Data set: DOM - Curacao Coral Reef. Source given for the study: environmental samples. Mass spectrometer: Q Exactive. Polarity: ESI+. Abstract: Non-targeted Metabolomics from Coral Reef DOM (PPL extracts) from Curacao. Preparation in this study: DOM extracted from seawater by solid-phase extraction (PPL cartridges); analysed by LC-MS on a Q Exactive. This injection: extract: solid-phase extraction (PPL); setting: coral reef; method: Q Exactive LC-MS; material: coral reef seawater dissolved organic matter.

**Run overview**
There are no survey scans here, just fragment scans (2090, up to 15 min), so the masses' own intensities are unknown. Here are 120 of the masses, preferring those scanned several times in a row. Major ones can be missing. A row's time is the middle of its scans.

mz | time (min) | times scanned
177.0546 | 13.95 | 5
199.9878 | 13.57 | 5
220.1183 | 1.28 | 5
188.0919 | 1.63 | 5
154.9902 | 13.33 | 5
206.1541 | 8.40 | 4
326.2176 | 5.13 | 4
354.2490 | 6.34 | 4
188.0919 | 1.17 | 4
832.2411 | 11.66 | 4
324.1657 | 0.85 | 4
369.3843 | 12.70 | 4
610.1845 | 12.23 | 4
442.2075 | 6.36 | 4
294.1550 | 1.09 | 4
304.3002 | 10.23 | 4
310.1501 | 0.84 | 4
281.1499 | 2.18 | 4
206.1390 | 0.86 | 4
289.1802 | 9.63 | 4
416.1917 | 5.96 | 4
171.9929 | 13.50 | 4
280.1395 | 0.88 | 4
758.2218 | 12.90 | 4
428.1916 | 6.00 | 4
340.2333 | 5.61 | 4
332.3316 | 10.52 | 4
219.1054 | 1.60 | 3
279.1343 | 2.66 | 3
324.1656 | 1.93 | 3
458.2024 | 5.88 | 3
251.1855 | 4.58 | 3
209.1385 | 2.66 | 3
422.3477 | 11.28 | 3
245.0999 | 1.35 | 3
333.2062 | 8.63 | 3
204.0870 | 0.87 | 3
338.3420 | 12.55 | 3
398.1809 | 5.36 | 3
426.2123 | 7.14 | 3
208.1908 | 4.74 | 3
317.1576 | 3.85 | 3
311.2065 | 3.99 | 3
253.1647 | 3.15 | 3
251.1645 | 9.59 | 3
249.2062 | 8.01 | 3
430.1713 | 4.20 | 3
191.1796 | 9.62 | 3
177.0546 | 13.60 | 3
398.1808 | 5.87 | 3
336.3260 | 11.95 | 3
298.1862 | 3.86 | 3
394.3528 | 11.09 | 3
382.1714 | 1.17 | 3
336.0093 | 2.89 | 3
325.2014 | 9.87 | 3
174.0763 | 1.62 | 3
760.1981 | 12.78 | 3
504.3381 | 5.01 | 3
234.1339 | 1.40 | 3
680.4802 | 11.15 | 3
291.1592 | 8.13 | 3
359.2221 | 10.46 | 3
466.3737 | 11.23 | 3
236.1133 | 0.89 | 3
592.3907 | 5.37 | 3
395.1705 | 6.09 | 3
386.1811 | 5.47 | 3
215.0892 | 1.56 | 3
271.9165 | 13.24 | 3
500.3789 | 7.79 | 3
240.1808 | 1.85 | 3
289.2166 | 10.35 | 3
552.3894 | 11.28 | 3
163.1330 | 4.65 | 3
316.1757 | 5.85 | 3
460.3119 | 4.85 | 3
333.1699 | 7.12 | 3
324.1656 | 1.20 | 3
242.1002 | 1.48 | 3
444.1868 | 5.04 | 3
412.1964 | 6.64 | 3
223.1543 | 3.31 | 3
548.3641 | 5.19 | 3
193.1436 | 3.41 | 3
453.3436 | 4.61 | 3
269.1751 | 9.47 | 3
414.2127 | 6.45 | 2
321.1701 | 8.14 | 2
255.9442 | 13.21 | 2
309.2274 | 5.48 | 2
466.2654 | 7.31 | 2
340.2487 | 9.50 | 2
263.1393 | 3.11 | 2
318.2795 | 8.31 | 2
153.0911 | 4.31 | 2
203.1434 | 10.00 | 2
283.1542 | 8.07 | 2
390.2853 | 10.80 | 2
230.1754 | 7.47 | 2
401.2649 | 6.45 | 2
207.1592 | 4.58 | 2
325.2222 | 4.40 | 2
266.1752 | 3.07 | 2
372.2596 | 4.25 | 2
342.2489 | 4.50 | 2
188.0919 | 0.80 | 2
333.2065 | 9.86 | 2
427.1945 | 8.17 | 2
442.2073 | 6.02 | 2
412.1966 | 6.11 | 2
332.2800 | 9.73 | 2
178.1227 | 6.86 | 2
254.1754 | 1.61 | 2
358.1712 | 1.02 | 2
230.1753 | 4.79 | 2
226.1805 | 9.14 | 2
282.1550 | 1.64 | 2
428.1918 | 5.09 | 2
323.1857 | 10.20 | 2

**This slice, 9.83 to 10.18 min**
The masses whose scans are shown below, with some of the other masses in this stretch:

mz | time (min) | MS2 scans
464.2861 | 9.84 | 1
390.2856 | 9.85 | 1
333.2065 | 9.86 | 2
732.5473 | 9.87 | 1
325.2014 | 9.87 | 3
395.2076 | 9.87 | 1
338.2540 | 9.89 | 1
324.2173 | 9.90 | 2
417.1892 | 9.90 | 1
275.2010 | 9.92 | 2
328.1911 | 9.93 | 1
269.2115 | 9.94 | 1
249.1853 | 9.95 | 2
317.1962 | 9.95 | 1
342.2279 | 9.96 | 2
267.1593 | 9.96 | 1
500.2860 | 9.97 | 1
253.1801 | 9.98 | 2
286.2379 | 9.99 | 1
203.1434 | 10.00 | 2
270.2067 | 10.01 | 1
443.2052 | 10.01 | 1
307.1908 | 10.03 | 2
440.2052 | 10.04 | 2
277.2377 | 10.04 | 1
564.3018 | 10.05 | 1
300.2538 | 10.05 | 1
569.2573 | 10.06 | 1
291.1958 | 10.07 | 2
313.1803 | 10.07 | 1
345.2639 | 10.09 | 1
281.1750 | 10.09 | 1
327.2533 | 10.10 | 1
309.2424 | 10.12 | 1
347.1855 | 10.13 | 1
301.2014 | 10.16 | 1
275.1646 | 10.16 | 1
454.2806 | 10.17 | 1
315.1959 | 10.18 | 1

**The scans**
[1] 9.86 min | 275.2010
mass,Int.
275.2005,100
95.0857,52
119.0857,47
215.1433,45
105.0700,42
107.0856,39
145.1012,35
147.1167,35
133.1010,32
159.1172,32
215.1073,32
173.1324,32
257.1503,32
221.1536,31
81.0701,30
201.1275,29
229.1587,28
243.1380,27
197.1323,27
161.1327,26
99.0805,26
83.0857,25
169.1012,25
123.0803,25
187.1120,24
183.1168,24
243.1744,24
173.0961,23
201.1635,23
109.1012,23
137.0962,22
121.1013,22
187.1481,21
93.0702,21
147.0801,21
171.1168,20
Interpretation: Ion formula C18H27O2+; adduct and structure open.
Annotated peaks: 275.2005 = precursor; 243.1744 = C17H23O+; 229.1587 = C16H21O+; 221.1536 = C14H21O2+; 215.1433 = C15H19O+; 201.1635 = C15H21+; 201.1275 = C14H17O+; 197.1323 = C15H17+; 187.1481 = C14H19+; 187.1120 = C13H15O+; 173.1324 = C13H17+; 173.0961 = C12H13O+; 171.1168 = C13H15+; 161.1327 = C12H17+; 159.1172 = C12H15+; 147.1167 = C11H15+; 147.0801 = C10H11O+; 145.1012 = C11H13+; 137.0962 = C9H13O+; 133.1010 = C10H13+; 123.0803 = C8H11O+; 121.1013 = C9H13+; 119.0857 = C9H11+; 109.1012 = C8H13+; 107.0856 = C8H11+; 105.0700 = C8H9+; 99.0805 = C6H11O+; 95.0857 = C7H11+; 93.0702 = C7H9+; 83.0857 = C6H11+; 81.0701 = C6H9+

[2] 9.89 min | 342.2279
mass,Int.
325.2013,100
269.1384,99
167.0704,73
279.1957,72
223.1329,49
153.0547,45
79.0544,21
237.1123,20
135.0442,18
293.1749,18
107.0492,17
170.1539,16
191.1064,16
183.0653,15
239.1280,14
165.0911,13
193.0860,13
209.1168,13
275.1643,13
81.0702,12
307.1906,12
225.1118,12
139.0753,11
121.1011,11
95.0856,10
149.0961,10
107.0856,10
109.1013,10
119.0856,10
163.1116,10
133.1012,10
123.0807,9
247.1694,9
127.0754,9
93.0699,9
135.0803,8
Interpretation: Ion C18H32NO5+, likely [M+NH4]+ of C18H28O5; structure open.
Annotated peaks: 325.2013 = C18H29O5+; 307.1906 = C18H27O4+; 293.1749 = C17H25O4+; 279.1957 = C17H27O3+; 275.1643 = C17H23O3+; 269.1384 = C14H21O5+; 247.1694 = C16H23O2+; 239.1280 = C13H19O4+; 225.1118 = C12H17O4+; 223.1329 = C13H19O3+; 209.1168 = C12H17O3+; 183.0653 = C9H11O4+; 170.1539 = C10H20NO+; 167.0704 = C9H11O3+; 165.0911 = C10H13O2+; 163.1116 = C11H15O+; 153.0547 = C8H9O3+; 149.0961 = C10H13O+; 139.0753 = C8H11O2+; 135.0803 = C9H11O+; 135.0442 = C8H7O2+; 133.1012 = C10H13+; 127.0754 = C7H11O2+; 123.0807 = C8H11O+; 121.1011 = C9H13+; 119.0856 = C9H11+; 109.1013 = C8H13+; 107.0856 = C8H11+; 107.0492 = C7H7O+; 95.0856 = C7H11+; 93.0699 = C7H9+; 81.0702 = C6H9+; 79.0544 = C6H7+

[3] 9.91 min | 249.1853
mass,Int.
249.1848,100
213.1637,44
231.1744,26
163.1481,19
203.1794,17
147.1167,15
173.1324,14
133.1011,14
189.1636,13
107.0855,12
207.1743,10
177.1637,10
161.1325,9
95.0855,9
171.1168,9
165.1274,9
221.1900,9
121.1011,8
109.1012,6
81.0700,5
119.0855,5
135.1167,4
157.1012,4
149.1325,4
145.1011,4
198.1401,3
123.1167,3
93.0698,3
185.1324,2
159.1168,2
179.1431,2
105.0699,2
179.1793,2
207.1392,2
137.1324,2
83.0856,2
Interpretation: Ion C16H25O2+, likely [M+H]+ of C16H24O2; structure open.
Annotated peaks: 249.1848 = precursor; 231.1744 = C16H23O+; 221.1900 = C15H25O+; 213.1637 = C16H21+; 207.1743 = C14H23O+; 203.1794 = C15H23+; 189.1636 = C14H21+; 185.1324 = C14H17+; 179.1793 = C13H23+; 179.1431 = C12H19O+; 177.1637 = C13H21+; 173.1324 = C13H17+; 171.1168 = C13H15+; 165.1274 = C11H17O+; 163.1481 = C12H19+; 161.1325 = C12H17+; 159.1168 = C12H15+; 149.1325 = C11H17+; 147.1167 = C11H15+; 145.1011 = C11H13+; 137.1324 = C10H17+; 135.1167 = C10H15+; 133.1011 = C10H13+; 123.1167 = C9H15+; 121.1011 = C9H13+; 119.0855 = C9H11+; 109.1012 = C8H13+; 107.0855 = C8H11+; 105.0699 = C8H9+; 95.0855 = C7H11+; 93.0698 = C7H9+; 83.0856 = C6H11+; 81.0700 = C6H9+

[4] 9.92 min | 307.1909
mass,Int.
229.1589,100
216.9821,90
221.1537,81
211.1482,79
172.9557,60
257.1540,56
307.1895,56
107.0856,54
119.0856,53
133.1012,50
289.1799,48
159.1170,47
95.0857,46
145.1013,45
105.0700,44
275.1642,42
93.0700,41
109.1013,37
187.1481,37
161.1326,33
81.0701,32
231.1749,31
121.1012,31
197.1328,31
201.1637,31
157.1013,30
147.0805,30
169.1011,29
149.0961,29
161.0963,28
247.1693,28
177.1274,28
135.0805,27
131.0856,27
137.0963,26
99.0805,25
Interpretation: Elutes with scan 2, and the two masses fit one molecule, C18H28O5, as [M+NH4]+ there and [M+H-H2O]+ here. So this ion is probably C18H27O4+.
Annotated peaks: 307.1895 = precursor; 289.1799 = C18H25O3+; 275.1642 = C17H23O3+; 257.1540 = C17H21O2+; 247.1693 = C16H23O2+; 231.1749 = C16H23O+; 229.1589 = C16H21O+; 221.1537 = C14H21O2+; 211.1482 = C16H19+; 201.1637 = C15H21+; 197.1328 = C15H17+; 187.1481 = C14H19+; 177.1274 = C12H17O+; 161.1326 = C12H17+; 161.0963 = C11H13O+; 159.1170 = C12H15+; 157.1013 = C12H13+; 149.0961 = C10H13O+; 147.0805 = C10H11O+; 145.1013 = C11H13+; 137.0963 = C9H13O+; 135.0805 = C9H11O+; 133.1012 = C10H13+; 131.0856 = C10H11+; 121.1012 = C9H13+; 119.0856 = C9H11+; 109.1013 = C8H13+; 107.0856 = C8H11+; 105.0700 = C8H9+; 99.0805 = C6H11O+; 95.0857 = C7H11+; 93.0700 = C7H9+; 81.0701 = C6H9+

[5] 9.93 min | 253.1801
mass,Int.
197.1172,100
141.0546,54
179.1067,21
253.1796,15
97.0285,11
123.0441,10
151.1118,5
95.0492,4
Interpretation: Ion C15H25O3+, likely [M+H]+ of C15H24O3; structure open.
Chance of each structure for C15H24O3 [M+H]+: 5,7-ditert-butyl-8-oxabicyclo[3.2.1]octane-3,6-dione, CC(C)(C)C1C(=O)C2(C(C)(C)C)CC(=O)CC1O2: 9%; CC(C)(C)CC(=O)C=CC=CC(=O)OC(C)(C)C (in silico): 4%; other: 87%
Annotated peaks: 253.1796 = precursor; 197.1172 = C11H17O3+; 179.1067 = C11H15O2+; 151.1118 = C10H15O+; 141.0546 = C7H9O3+; 123.0441 = C7H7O2+; 97.0285 = C5H5O2+; 95.0492 = C6H7O+

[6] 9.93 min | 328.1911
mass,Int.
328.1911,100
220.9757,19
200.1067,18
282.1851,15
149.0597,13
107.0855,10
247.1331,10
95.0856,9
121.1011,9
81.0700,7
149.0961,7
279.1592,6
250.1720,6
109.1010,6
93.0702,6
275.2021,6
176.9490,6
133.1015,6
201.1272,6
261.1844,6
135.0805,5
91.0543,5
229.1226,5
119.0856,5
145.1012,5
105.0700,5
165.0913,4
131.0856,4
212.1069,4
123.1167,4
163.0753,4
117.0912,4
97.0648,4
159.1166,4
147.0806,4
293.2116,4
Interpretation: Tentative composition C20H26NO3+.
Annotated peaks: 328.1911 = precursor; 282.1851 = C19H24NO+; 261.1844 = C17H25O2+; 250.1720 = C19H22+•; 247.1331 = C15H19O3+; 229.1226 = C15H17O2+; 212.1069 = C14H14NO+; 201.1272 = C14H17O+; 200.1067 = C13H14NO+; 165.0913 = C10H13O2+; 163.0753 = C10H11O2+; 159.1166 = C12H15+; 149.0961 = C10H13O+; 149.0597 = C9H9O2+; 147.0806 = C10H11O+; 145.1012 = C11H13+; 135.0805 = C9H11O+; 133.1015 = C10H13+; 131.0856 = C10H11+; 123.1167 = C9H15+; 121.1011 = C9H13+; 119.0856 = C9H11+; 117.0912 = C6H13O2+; 109.1010 = C8H13+; 107.0855 = C8H11+; 105.0700 = C8H9+; 97.0648 = C6H9O+; 95.0856 = C7H11+; 93.0702 = C7H9+; 91.0543 = C7H7+; 81.0700 = C6H9+

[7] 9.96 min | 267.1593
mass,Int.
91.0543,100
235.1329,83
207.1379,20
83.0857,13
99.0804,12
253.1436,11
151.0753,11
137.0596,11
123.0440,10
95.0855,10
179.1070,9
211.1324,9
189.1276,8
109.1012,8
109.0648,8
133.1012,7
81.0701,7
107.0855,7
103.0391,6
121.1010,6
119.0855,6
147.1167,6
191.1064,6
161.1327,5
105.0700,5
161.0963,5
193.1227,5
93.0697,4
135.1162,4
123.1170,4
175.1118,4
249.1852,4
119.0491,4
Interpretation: Ion C15H23O4+, likely [M+H]+ of C15H22O4; structure open.
Annotated peaks: 253.1436 = C14H21O4+; 235.1329 = C14H19O3+; 211.1324 = C12H19O3+; 207.1379 = C13H19O2+; 193.1227 = C12H17O2+; 191.1064 = C12H15O2+; 189.1276 = C13H17O+; 179.1070 = C11H15O2+; 175.1118 = C12H15O+; 161.1327 = C12H17+; 161.0963 = C11H13O+; 151.0753 = C9H11O2+; 147.1167 = C11H15+; 137.0596 = C8H9O2+; 135.1162 = C10H15+; 133.1012 = C10H13+; 123.1170 = C9H15+; 123.0440 = C7H7O2+; 121.1010 = C9H13+; 119.0855 = C9H11+; 119.0491 = C8H7O+; 109.1012 = C8H13+; 109.0648 = C7H9O+; 107.0855 = C8H11+; 105.0700 = C8H9+; 103.0391 = C4H7O3+; 99.0804 = C6H11O+; 95.0855 = C7H11+; 93.0697 = C7H9+; 91.0543 = C7H7+; 83.0857 = C6H11+; 81.0701 = C6H9+

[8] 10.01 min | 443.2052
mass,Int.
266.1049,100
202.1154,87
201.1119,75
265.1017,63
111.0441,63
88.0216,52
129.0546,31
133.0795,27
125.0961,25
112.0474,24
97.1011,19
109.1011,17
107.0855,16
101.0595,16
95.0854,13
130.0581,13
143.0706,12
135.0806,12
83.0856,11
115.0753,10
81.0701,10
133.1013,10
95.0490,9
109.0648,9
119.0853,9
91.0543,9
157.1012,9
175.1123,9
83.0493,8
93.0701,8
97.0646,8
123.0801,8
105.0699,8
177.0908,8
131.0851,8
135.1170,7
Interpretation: Fragments with one fitting formula: 157.1012 C12H13+, 143.0706 C7H11O3+, 135.1170 C10H15+, 135.0806 C9H11O+, 133.1013 C10H13+, 131.0851 C10H11+, 129.0546 C6H9O3+, 125.0961 C8H13O+, 123.0801 C8H11O+, 119.0853 C9H11+, 115.0753 C6H11O2+, 111.0441 C6H7O2+, 109.1011 C8H13+, 109.0648 C7H9O+, 107.0855 C8H11+, 105.0699 C8H9+, 101.0595 C5H9O2+, 97.1011 C7H13+, 97.0646 C6H9O+, 95.0854 C7H11+, 95.0490 C6H7O+, 93.0701 C7H9+, 91.0543 C7H7+, 83.0856 C6H11+, 83.0493 C5H7O+, 81.0701 C6H9+.

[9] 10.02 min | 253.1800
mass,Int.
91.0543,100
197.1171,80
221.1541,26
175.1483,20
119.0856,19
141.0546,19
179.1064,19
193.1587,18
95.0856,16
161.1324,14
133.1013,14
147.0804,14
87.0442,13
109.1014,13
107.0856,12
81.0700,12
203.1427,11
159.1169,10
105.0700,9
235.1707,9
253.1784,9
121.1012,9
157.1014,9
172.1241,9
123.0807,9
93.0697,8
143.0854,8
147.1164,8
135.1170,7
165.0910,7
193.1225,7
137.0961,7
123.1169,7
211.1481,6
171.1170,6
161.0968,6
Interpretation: Ion formula C15H25O3+; adduct and structure open.
Annotated peaks: 253.1784 = precursor; 221.1541 = C14H21O2+; 203.1427 = C14H19O+; 197.1171 = C11H17O3+; 193.1587 = C13H21O+; 193.1225 = C12H17O2+; 179.1064 = C11H15O2+; 175.1483 = C13H19+; 171.1170 = C13H15+; 165.0910 = C10H13O2+; 161.1324 = C12H17+; 159.1169 = C12H15+; 157.1014 = C12H13+; 147.1164 = C11H15+; 141.0546 = C7H9O3+; 137.0961 = C9H13O+; 135.1170 = C10H15+; 133.1013 = C10H13+; 123.1169 = C9H15+; 123.0807 = C8H11O+; 121.1012 = C9H13+; 119.0856 = C9H11+; 109.1014 = C8H13+; 107.0856 = C8H11+; 105.0700 = C8H9+; 95.0856 = C7H11+; 93.0697 = C7H9+; 91.0543 = C7H7+; 87.0442 = C4H7O2+; 81.0700 = C6H9+

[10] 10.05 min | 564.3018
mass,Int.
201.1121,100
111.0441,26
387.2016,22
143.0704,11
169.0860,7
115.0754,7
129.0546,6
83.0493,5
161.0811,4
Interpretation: Ion formula C26H46NO12+; adduct and structure open. Likely class: Carboxylic acids and derivatives.
Annotated peaks: 387.2016 = C19H31O8+; 201.1121 = C10H17O4+; 169.0860 = C9H13O3+; 161.0811 = C7H13O4+; 143.0704 = C7H11O3+; 129.0546 = C6H9O3+; 115.0754 = C6H11O2+; 111.0441 = C6H7O2+; 83.0493 = C5H7O+

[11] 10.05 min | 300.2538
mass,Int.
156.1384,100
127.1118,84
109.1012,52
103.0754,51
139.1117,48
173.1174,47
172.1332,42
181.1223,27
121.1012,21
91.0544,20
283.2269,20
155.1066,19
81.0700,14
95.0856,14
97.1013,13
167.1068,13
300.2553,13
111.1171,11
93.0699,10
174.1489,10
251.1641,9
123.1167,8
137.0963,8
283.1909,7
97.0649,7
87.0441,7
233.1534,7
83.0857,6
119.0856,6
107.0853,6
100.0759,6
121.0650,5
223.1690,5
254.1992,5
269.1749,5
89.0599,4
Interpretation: Ion formula C17H34NO3+; adduct and structure open.
Annotated peaks: 300.2553 = precursor; 283.2269 = C17H31O3+; 223.1690 = C14H23O2+; 174.1489 = C9H20NO2+; 173.1174 = C9H17O3+; 172.1332 = C9H18NO2+; 156.1384 = C9H18NO+; 155.1066 = C9H15O2+; 139.1117 = C9H15O+; 137.0963 = C9H13O+; 127.1118 = C8H15O+; 123.1167 = C9H15+; 121.1012 = C9H13+; 121.0650 = C8H9O+; 119.0856 = C9H11+; 111.1171 = C8H15+; 109.1012 = C8H13+; 107.0853 = C8H11+; 103.0754 = C5H11O2+; 100.0759 = C5H10NO+; 97.1013 = C7H13+; 97.0649 = C6H9O+; 95.0856 = C7H11+; 93.0699 = C7H9+; 91.0544 = C7H7+; 87.0441 = C4H7O2+; 83.0857 = C6H11+; 81.0700 = C6H9+

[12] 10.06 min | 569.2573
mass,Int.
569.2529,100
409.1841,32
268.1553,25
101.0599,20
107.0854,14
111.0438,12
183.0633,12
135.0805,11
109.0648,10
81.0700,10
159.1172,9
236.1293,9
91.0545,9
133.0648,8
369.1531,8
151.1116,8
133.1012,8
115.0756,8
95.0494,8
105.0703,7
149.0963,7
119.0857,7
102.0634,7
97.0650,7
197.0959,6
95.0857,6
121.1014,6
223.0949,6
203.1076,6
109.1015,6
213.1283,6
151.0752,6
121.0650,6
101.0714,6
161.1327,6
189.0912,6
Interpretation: Fragments with one fitting formula: 161.1327 C12H17+, 159.1172 C12H15+, 151.1116 C10H15O+, 149.0963 C10H13O+, 135.0805 C9H11O+, 133.1012 C10H13+, 121.1014 C9H13+, 121.0650 C8H9O+, 119.0857 C9H11+, 115.0756 C6H11O2+, 111.0438 C6H7O2+, 109.1015 C8H13+, 109.0648 C7H9O+, 107.0854 C8H11+, 105.0703 C8H9+, 101.0714 C4H9N2O+, 101.0599 C5H9O2+, 97.0650 C6H9O+, 95.0857 C7H11+, 95.0494 C6H7O+, 91.0545 C7H7+, 81.0700 C6H9+.

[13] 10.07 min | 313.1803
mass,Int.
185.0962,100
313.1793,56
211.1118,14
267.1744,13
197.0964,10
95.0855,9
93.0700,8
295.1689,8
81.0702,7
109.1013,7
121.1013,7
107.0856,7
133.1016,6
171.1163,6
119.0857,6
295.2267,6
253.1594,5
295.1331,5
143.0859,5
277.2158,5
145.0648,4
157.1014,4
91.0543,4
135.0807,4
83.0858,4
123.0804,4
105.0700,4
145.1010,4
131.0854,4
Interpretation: Ion formula C20H25O3+; adduct and structure open.
Annotated peaks: 313.1793 = precursor; 295.1689 = C20H23O2+; 267.1744 = C19H23O+; 253.1594 = C18H21O+; 211.1118 = C15H15O+; 197.0964 = C14H13O+; 185.0962 = C13H13O+; 171.1163 = C13H15+; 157.1014 = C12H13+; 145.1010 = C11H13+; 145.0648 = C10H9O+; 143.0859 = C11H11+; 135.0807 = C9H11O+; 133.1016 = C10H13+; 131.0854 = C10H11+; 123.0804 = C8H11O+; 121.1013 = C9H13+; 119.0857 = C9H11+; 109.1013 = C8H13+; 107.0856 = C8H11+; 105.0700 = C8H9+; 95.0855 = C7H11+; 93.0700 = C7H9+; 91.0543 = C7H7+; 83.0858 = C6H11+; 81.0702 = C6H9+

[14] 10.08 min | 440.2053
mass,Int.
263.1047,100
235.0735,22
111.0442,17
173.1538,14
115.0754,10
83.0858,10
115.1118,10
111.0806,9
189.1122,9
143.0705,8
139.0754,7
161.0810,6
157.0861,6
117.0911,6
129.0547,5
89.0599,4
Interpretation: Fragments with one fitting formula: 173.1538 C10H21O2+, 161.0810 C7H13O4+, 157.0861 C8H13O3+, 143.0705 C7H11O3+, 129.0547 C6H9O3+, 117.0911 C6H13O2+, 115.1118 C7H15O+, 115.0754 C6H11O2+, 111.0806 C7H11O+, 111.0442 C6H7O2+, 83.0858 C6H11+. Ranked ion formulas (unconfirmed): C23H31NNaO6+ 0.13.

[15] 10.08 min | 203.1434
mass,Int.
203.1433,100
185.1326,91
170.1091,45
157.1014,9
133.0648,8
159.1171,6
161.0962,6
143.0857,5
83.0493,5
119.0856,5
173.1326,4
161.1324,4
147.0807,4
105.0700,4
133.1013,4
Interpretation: Ion formula C14H19O+; adduct and structure open.
Annotated peaks: 203.1433 = precursor; 185.1326 = C14H17+; 173.1326 = C13H17+; 170.1091 = C13H14+•; 161.1324 = C12H17+; 161.0962 = C11H13O+; 159.1171 = C12H15+; 157.1014 = C12H13+; 147.0807 = C10H11O+; 143.0857 = C11H11+; 133.1013 = C10H13+; 133.0648 = C9H9O+; 119.0856 = C9H11+; 105.0700 = C8H9+; 83.0493 = C5H7O+

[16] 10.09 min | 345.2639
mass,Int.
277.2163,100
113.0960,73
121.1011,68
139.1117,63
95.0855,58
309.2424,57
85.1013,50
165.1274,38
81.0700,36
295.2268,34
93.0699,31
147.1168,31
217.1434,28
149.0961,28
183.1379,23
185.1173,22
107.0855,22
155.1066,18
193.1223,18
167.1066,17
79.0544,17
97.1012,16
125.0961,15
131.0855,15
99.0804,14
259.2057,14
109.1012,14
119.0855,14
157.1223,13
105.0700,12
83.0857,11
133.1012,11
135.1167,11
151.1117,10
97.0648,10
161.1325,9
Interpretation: A weak lead: FA 18:1;O3 methyl ester, C19H36O5, [M+H]+.
Annotated peaks: 309.2424 = C19H33O3+; 295.2268 = C18H31O3+; 277.2163 = C18H29O2+; 259.2057 = C18H27O+; 217.1434 = C11H21O4+; 185.1173 = C10H17O3+; 183.1379 = C11H19O2+; 167.1066 = C10H15O2+; 165.1274 = C11H17O+; 161.1325 = C12H17+; 157.1223 = C9H17O2+; 155.1066 = C9H15O2+; 151.1117 = C10H15O+; 149.0961 = C10H13O+; 147.1168 = C11H15+; 139.1117 = C9H15O+; 135.1167 = C10H15+; 133.1012 = C10H13+; 131.0855 = C10H11+; 125.0961 = C8H13O+; 121.1011 = C9H13+; 119.0855 = C9H11+; 113.0960 = C7H13O+; 109.1012 = C8H13+; 107.0855 = C8H11+; 105.0700 = C8H9+; 99.0804 = C6H11O+; 97.1012 = C7H13+; 97.0648 = C6H9O+; 95.0855 = C7H11+; 93.0699 = C7H9+; 85.1013 = C6H13+; 83.0857 = C6H11+; 81.0700 = C6H9+; 79.0544 = C6H7+

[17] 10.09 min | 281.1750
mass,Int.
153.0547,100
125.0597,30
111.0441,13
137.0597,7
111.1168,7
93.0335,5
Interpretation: Ion C16H25O4+, likely [M+H]+ of C16H24O4; structure open.
Annotated peaks: 153.0547 = C8H9O3+; 137.0597 = C8H9O2+; 125.0597 = C7H9O2+; 111.1168 = C8H15+; 111.0441 = C6H7O2+; 93.0335 = C6H5O+

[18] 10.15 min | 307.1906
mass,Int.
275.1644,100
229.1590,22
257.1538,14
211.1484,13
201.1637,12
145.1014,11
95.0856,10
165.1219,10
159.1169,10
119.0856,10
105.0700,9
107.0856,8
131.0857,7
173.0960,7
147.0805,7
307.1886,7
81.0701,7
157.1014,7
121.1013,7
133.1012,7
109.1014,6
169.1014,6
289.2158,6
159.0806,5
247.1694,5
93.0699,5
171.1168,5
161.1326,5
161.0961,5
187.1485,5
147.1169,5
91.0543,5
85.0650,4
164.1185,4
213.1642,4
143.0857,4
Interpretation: This mass peaks at the same time as that of scan 2, and together they fit one molecule, C18H28O5, as [M+NH4]+ there and [M+H-H2O]+ here. That would make the ion C18H27O4+.
Annotated peaks: 307.1886 = precursor; 275.1644 = C17H23O3+; 257.1538 = C17H21O2+; 247.1694 = C16H23O2+; 229.1590 = C16H21O+; 213.1642 = C16H21+; 211.1484 = C16H19+; 201.1637 = C15H21+; 187.1485 = C14H19+; 173.0960 = C12H13O+; 171.1168 = C13H15+; 161.1326 = C12H17+; 161.0961 = C11H13O+; 159.1169 = C12H15+; 159.0806 = C11H11O+; 157.1014 = C12H13+; 147.1169 = C11H15+; 147.0805 = C10H11O+; 145.1014 = C11H13+; 143.0857 = C11H11+; 133.1012 = C10H13+; 131.0857 = C10H11+; 121.1013 = C9H13+; 119.0856 = C9H11+; 109.1014 = C8H13+; 107.0856 = C8H11+; 105.0700 = C8H9+; 95.0856 = C7H11+; 93.0699 = C7H9+; 91.0543 = C7H7+; 85.0650 = C5H9O+; 81.0701 = C6H9+

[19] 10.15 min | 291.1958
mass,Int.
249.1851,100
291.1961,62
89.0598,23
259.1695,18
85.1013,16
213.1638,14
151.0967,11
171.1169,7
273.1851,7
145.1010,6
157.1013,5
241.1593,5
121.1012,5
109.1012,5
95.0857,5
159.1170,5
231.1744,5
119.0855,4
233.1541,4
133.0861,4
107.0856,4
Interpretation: Ion formula C18H27O3+; adduct and structure open.
Annotated peaks: 291.1961 = precursor; 273.1851 = C18H25O2+; 259.1695 = C17H23O2+; 249.1851 = C16H25O2+; 241.1593 = C17H21O+; 233.1541 = C15H21O2+; 231.1744 = C16H23O+; 213.1638 = C16H21+; 171.1169 = C13H15+; 159.1170 = C12H15+; 157.1013 = C12H13+; 145.1010 = C11H13+; 121.1012 = C9H13+; 119.0855 = C9H11+; 109.1012 = C8H13+; 107.0856 = C8H11+; 95.0857 = C7H11+; 85.1013 = C6H13+

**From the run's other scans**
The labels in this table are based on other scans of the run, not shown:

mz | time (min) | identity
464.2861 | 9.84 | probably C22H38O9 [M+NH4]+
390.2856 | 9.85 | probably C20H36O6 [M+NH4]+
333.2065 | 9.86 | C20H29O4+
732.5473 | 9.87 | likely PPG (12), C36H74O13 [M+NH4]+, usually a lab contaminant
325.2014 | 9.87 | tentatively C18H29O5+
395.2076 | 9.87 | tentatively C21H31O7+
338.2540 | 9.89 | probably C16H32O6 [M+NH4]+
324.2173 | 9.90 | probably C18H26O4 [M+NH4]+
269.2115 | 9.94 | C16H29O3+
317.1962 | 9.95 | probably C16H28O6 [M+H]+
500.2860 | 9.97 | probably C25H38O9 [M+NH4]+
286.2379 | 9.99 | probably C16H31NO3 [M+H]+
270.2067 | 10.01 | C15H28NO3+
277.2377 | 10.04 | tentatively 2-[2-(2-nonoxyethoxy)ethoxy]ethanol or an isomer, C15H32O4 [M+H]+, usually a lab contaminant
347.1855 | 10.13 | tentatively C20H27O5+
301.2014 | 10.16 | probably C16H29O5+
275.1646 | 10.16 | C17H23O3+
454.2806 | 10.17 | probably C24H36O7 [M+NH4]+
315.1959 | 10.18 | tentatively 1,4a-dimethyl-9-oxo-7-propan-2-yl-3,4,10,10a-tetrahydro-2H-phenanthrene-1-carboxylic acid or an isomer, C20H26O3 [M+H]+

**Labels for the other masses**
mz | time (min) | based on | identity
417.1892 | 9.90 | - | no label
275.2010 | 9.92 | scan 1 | C18H27O2+
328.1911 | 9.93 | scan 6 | tentatively C20H26NO3+
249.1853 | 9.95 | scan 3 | probably C16H24O2 [M+H]+
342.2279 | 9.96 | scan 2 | probably C18H28O5 [M+NH4]+
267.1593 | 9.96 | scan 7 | probably C15H22O4 [M+H]+
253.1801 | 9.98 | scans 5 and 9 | probably C15H24O3 [M+H]+
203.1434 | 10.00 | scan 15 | C14H19O+
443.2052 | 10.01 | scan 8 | no label
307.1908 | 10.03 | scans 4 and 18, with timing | probably [M+H-H2O]+ of the molecule that gives 342.2279 (C18H28O5)
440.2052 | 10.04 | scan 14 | no label
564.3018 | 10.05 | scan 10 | C26H46NO12+
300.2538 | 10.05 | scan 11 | C17H34NO3+
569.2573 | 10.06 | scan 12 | no label
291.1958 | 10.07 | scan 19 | C18H27O3+
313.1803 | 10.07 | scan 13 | C20H25O3+
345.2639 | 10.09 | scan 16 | tentatively FA 18:1;O3 methyl ester, C19H36O5 [M+H]+
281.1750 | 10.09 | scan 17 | probably C16H24O4 [M+H]+
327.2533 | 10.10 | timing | probably [M+H-H2O]+ of the molecule that gives 345.2639 (tentatively FA 18:1;O3 methyl ester)
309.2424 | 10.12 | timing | probably [M+H-2H2O]+ of the molecule that gives 345.2639 (tentatively FA 18:1;O3 methyl ester)

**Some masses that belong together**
- At 9.96 min, 2 masses probably come from one molecule, C18H28O5: 342.2279 [M+NH4]+ and 307.1908 [M+H-H2O]+.
- At 10.09 min, 3 masses probably come from one molecule, tentatively FA 18:1;O3 methyl ester (C19H36O5): 345.2639 [M+H]+, 327.2533 [M+H-H2O]+ and 309.2424 [M+H-2H2O]+.